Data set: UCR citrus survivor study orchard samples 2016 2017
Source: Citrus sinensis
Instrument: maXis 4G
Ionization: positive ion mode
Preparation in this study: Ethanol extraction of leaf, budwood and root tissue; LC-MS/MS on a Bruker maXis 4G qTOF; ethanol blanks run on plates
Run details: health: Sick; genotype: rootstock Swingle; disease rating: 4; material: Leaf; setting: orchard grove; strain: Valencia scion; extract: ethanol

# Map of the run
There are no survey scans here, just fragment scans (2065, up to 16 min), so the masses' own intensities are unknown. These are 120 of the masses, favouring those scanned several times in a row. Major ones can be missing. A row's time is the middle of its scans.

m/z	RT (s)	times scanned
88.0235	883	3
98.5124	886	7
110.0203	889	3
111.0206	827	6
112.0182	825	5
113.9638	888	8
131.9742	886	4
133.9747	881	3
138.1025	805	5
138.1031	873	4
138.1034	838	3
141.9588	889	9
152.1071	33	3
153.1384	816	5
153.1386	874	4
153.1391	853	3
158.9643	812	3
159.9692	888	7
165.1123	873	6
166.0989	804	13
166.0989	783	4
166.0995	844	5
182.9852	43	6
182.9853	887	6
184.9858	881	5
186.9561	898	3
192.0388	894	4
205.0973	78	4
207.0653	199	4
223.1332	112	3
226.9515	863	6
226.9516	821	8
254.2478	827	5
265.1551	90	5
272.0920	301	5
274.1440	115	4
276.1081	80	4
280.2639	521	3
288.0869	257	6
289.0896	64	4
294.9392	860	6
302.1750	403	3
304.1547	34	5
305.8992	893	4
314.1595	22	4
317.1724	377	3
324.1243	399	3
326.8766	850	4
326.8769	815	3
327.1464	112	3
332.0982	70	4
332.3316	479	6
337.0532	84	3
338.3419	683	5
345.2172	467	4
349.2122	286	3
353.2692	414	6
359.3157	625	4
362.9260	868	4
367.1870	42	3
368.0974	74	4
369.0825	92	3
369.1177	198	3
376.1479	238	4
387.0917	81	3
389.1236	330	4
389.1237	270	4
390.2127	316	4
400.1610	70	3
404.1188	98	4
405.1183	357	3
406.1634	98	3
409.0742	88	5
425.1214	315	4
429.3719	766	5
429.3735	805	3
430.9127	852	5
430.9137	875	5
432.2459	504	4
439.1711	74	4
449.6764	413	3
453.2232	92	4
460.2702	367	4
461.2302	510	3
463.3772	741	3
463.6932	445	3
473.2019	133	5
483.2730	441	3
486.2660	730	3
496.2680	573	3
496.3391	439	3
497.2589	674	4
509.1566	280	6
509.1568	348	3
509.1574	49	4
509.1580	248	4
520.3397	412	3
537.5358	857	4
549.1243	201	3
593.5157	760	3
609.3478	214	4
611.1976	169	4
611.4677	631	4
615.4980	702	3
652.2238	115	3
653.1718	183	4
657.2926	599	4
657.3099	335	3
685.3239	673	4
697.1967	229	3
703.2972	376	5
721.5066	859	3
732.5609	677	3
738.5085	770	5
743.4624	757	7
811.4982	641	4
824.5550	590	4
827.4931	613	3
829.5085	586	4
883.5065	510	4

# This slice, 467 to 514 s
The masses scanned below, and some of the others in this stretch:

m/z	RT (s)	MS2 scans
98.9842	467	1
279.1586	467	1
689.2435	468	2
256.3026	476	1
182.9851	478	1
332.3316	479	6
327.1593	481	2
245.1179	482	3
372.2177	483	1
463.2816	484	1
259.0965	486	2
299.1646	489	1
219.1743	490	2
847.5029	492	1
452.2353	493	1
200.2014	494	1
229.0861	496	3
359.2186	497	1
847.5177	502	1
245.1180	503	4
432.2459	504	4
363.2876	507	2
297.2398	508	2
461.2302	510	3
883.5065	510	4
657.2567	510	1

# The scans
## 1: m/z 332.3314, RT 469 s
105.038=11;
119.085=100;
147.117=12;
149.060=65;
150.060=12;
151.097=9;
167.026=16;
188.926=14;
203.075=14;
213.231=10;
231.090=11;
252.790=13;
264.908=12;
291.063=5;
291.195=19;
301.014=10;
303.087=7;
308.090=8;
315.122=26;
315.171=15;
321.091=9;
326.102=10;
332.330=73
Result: Best ion formula, uncertain: C23H42N+. A better scan would help confirm this. Much of the strong signal is not assigned to this ion.

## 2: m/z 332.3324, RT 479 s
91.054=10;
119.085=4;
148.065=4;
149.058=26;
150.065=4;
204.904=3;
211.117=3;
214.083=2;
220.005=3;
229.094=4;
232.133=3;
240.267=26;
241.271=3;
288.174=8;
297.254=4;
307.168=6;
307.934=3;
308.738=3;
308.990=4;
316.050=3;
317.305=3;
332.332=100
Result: [M]+ of C23H42N: Benzyl-dimethyl-tetradecylammonium, CCCCCCCCCCCCCC[N+](C)(C)Cc1ccccc1, or an isomer much like it.

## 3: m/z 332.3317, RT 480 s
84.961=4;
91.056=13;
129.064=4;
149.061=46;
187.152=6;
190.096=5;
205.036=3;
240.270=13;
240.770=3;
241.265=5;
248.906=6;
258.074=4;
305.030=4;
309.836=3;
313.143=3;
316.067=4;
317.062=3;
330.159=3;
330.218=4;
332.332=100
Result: Best ion formula, uncertain: C23H42N+.

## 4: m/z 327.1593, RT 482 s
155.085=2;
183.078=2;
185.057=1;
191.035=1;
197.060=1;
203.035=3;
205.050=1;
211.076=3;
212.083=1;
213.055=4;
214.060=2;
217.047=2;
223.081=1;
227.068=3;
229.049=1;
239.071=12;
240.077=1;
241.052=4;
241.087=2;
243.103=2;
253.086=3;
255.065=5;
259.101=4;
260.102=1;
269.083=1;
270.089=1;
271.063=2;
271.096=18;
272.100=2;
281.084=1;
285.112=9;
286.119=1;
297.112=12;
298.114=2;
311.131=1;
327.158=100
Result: Likely formula C20H22O4 ([M+H]+, ion C20H23O4+).
Peak assignments:
  327.158 C20H23O4+ (precursor)
  297.112 C18H17O4+
  285.112 C17H17O4+
  271.096 C16H15O4+
  269.083 C16H13O4+
  255.065 C15H11O4+
  253.086 C16H13O3+
  243.103 C15H15O3+
  241.087 C15H13O3+
  239.071 C15H11O3+
  229.049 C13H9O4+
  227.068 C14H11O3+
  213.055 C13H9O3+
  211.076 C14H11O2+
  205.050 C11H9O4+
  203.035 C11H7O4+
  197.060 C13H9O2+
  191.035 C10H7O4+
  155.085 C12H11+
Possible structures for C20H22O4 [M+H]+ (probability):
  23% Dentatin, C=CC(C)(C)c1c2c(c(OC)c3ccc(=O)oc13)C=CC(C)(C)O2
  17% C=CC(C)(C)c1c(OC)c2c(c3ccc(=O)oc13)OC(C)(C)C=C2
  60% none of these

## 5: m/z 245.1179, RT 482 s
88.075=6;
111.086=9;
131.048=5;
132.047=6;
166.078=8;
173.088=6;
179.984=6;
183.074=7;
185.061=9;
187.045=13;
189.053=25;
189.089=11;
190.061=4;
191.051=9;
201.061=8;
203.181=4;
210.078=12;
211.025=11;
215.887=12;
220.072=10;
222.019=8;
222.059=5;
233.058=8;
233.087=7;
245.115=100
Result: Composition C15H17O3+; not identified further. A better scan would help confirm this.

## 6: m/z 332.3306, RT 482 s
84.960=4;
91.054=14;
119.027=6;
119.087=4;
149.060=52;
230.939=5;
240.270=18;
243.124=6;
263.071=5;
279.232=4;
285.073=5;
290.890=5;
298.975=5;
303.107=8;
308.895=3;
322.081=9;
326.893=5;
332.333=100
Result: Best ion formula, uncertain: C23H42N+.

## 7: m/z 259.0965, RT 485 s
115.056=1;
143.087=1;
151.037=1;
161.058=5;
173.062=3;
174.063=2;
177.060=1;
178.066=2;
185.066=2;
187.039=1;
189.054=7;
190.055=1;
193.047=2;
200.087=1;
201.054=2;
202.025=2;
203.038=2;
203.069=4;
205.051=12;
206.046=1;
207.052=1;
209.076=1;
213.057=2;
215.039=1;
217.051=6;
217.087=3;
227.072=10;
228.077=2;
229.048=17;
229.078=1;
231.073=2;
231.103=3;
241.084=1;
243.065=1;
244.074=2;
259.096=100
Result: Likely formula C15H14O4 ([M+H]+, ion C15H15O4+).
Peak assignments:
  259.096 C15H15O4+ (precursor)
  243.065 C14H11O4+
  241.084 C15H13O3+
  231.103 C14H15O3+
  229.048 C13H9O4+
  217.087 C13H13O3+
  217.051 C12H9O4+
  203.069 C12H11O3+
  201.054 C12H9O3+
  189.054 C11H9O3+
  187.039 C11H7O3+
  161.058 C10H9O2+
  143.087 C11H11+
Possible structures for C15H14O4 [M+H]+ (probability):
  24% Xanthoxyletin, COc1c2c(cc3oc(=O)ccc13)OC(C)(C)C=C2
  7% 5-Methoxyseselin, COc1cc2c(c3oc(=O)ccc13)C=CC(C)(C)O2
  69% none of these

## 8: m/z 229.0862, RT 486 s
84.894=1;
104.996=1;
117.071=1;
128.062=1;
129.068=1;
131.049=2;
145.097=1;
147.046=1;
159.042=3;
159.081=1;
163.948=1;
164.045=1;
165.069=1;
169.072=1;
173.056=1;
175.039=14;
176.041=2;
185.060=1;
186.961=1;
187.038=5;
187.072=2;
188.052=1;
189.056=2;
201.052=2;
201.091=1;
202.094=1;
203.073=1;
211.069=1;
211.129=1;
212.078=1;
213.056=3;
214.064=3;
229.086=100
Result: Likely formula C14H12O3 ([M+H]+, ion C14H13O3+). A better scan would help confirm this.
Peak assignments:
  229.086 C14H13O3+ (precursor)
  187.038 C11H7O3+
  185.060 C12H9O2+
  175.039 C10H7O3+
  165.069 C13H9+
  159.081 C11H11O+
  131.049 C9H7O+
  117.071 C9H9+
Possible structures for C14H12O3 [M+H]+ (probability):
  8% Seselin, CC1(C)C=Cc2c(ccc3ccc(=O)oc23)O1
  7% angenomalin, C=C(C)C1Cc2c(ccc3ccc(=O)oc23)O1
  85% none of these

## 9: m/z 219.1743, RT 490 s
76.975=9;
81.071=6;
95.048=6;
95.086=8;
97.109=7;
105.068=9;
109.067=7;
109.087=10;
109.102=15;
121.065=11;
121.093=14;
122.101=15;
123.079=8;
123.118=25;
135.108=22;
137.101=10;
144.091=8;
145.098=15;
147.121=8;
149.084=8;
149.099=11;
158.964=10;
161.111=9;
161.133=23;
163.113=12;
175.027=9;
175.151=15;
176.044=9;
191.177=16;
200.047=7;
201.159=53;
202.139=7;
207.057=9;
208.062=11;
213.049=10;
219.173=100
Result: Composition C15H23O+; not identified further.

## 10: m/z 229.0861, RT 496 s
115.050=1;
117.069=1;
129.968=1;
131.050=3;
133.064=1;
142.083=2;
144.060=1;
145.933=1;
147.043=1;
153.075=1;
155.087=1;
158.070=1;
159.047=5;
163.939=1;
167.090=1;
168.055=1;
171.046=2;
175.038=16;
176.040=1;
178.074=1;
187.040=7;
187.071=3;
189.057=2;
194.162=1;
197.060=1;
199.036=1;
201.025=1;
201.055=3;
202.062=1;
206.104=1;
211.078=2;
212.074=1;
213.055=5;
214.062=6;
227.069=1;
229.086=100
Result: Likely formula C14H12O3 ([M+H]+, ion C14H13O3+).
Peak assignments:
  229.086 C14H13O3+ (precursor)
  213.055 C13H9O3+
  201.055 C12H9O3+
  197.060 C13H9O2+
  187.040 C11H7O3+
  175.038 C10H7O3+
  147.043 C9H7O2+
  133.064 C9H9O+
  131.050 C9H7O+
  117.069 C9H9+
Possible structures for C14H12O3 [M+H]+ (probability):
  18% Seselin, CC1(C)C=Cc2c(ccc3ccc(=O)oc23)O1
  11% Xanthyletin, CC1(C)C=Cc2cc3ccc(=O)oc3cc2O1
  71% none of these

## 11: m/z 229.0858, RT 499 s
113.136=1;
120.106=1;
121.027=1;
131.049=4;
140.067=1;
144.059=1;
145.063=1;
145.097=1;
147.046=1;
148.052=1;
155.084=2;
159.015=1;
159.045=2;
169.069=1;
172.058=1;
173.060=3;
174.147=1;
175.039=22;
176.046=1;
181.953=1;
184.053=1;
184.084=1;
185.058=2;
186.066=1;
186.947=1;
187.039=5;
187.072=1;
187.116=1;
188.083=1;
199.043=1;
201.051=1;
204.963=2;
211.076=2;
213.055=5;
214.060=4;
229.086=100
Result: Composition C14H13O3+; not identified further.
Peak assignments:
  229.086 C14H13O3+ (precursor)
  213.055 C13H9O3+
  211.076 C14H11O2+
  187.039 C11H7O3+
  185.058 C12H9O2+
  175.039 C10H7O3+
  173.060 C11H9O2+
  159.045 C10H7O2+
  155.084 C12H11+
  131.049 C9H7O+

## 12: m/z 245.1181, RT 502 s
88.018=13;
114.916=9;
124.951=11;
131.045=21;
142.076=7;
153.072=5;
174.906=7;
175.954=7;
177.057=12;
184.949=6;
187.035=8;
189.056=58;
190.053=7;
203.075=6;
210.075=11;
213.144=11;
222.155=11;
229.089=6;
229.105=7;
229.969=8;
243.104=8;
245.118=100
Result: [M+H]+ of C15H16O3; a weak lead is Osthole, COc1ccc2ccc(=O)oc2c1CC=C(C)C or something close to it.

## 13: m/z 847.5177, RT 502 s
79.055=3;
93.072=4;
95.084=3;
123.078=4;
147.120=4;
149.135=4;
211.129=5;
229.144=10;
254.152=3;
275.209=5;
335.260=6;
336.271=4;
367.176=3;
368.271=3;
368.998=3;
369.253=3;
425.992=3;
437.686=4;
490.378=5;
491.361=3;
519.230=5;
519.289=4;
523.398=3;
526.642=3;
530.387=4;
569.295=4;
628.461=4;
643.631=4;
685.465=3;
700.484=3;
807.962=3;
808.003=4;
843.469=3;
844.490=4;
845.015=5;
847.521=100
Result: Neutral losses: C6H10O5 to 685.465. Low-mass fragments fit 79.055 C6H7+.

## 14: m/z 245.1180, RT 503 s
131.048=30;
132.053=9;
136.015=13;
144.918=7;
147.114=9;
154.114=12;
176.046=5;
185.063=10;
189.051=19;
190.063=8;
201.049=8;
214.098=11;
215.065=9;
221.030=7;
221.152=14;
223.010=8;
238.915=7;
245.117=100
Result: [M+H]+ of C15H16O3; a weak lead is Osthole, COc1ccc2ccc(=O)oc2c1CC=C(C)C or something close to it.

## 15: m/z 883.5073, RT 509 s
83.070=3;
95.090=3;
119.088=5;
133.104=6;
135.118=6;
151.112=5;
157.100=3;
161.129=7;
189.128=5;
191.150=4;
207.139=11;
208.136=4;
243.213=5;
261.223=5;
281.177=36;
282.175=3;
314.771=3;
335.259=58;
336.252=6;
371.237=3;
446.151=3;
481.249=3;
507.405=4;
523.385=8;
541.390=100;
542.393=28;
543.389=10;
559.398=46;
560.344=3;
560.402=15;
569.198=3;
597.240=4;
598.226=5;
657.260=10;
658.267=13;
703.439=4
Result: Likely formula C46H74O16 ([M+H]+, ion C46H75O16+).
Peak assignments:
  703.439 C40H63O10+
  597.240 C25H41O16+
  559.398 C34H55O6+
  543.389 C30H55O8+
  523.385 C27H55O9+
  335.259 C21H35O3+
  261.223 C18H29O+
  207.139 C13H19O2+
  189.128 C13H17O+
  151.112 C10H15O+

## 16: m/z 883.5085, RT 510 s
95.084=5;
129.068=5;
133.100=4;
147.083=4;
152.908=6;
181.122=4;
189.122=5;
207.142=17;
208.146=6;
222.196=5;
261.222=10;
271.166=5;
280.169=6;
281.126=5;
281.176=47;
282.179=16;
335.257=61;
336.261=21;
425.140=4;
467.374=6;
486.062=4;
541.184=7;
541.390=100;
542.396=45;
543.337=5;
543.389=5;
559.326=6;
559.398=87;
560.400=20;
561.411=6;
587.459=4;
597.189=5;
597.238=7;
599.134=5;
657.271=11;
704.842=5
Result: Likely formula C46H74O16 ([M+H]+, ion C46H75O16+).
Peak assignments:
  657.271 C31H45O15+
  597.238 C25H41O16+
  561.411 C34H57O6+
  559.398 C34H55O6+
  559.326 C32H47O8+
  543.389 C30H55O8+
  543.337 C25H51O12+
  467.374 C28H51O5+
  425.140 C27H21O5+
  335.257 C21H35O3+
  281.176 C16H25O4+
  261.222 C18H29O+
  181.122 C11H17O2+
  133.100 C10H13+

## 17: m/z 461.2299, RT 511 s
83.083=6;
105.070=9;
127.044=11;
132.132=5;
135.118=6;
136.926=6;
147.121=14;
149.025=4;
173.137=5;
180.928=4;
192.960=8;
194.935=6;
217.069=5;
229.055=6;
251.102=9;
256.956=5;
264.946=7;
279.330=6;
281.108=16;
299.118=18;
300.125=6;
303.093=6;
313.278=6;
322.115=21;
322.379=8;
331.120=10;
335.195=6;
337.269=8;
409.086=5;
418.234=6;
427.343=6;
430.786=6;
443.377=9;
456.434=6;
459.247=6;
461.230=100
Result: Low-mass fragments fit 135.118 C10H15+, 105.070 C8H9+.

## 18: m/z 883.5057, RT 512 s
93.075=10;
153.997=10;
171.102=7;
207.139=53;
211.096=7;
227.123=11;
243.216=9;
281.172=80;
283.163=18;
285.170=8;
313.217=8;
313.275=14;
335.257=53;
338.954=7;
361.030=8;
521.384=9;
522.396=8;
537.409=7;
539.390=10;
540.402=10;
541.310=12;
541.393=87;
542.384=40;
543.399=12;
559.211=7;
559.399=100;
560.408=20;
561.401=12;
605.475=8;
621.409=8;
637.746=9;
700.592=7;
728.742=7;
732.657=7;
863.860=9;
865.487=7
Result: Best ion formula, uncertain: C46H75O16+. A better scan would help confirm this.
Peak assignments:
  865.487 C46H73O15+
  559.399 C34H55O6+
  541.310 C32H45O7+
  539.390 C31H55O7+
  521.384 C31H53O6+
  335.257 C21H35O3+
  313.275 C19H37O3+
  313.217 C21H29O2+
  285.170 C15H25O5+
  281.172 C16H25O4+
  211.096 C11H15O4+
  207.139 C13H19O2+
  171.102 C9H15O3+

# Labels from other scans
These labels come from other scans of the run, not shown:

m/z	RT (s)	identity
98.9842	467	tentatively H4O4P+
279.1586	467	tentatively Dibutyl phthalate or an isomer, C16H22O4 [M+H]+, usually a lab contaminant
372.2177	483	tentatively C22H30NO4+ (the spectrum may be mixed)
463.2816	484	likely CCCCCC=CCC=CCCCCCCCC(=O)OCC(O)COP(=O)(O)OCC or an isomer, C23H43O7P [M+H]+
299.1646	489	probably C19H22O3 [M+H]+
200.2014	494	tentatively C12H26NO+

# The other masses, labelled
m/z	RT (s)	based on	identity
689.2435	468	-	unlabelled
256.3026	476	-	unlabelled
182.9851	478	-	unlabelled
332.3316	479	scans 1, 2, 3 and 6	likely Benzyl-dimethyl-tetradecylammonium or an isomer, C23H42N [M]+, usually a lab contaminant
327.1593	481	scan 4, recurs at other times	probably C20H22O4 [M+H]+ (perhaps background, or a peak's tail)
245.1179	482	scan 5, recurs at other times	probably C15H17O3+ (perhaps background, or a peak's tail)
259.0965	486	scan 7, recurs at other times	probably C15H14O4 [M+H]+ (perhaps background, or a peak's tail)
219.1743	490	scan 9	probably C15H23O+
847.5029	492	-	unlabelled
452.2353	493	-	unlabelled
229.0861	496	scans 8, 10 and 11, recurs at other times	probably C14H12O3 [M+H]+ (perhaps background, or a peak's tail)
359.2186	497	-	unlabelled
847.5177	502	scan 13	unlabelled
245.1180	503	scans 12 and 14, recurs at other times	tentatively Osthole or an isomer, C15H16O3 [M+H]+ (perhaps background, or a peak's tail)
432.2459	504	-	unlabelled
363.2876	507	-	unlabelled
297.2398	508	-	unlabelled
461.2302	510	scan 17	unlabelled
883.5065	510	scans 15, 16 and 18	probably C46H74O16 [M+H]+
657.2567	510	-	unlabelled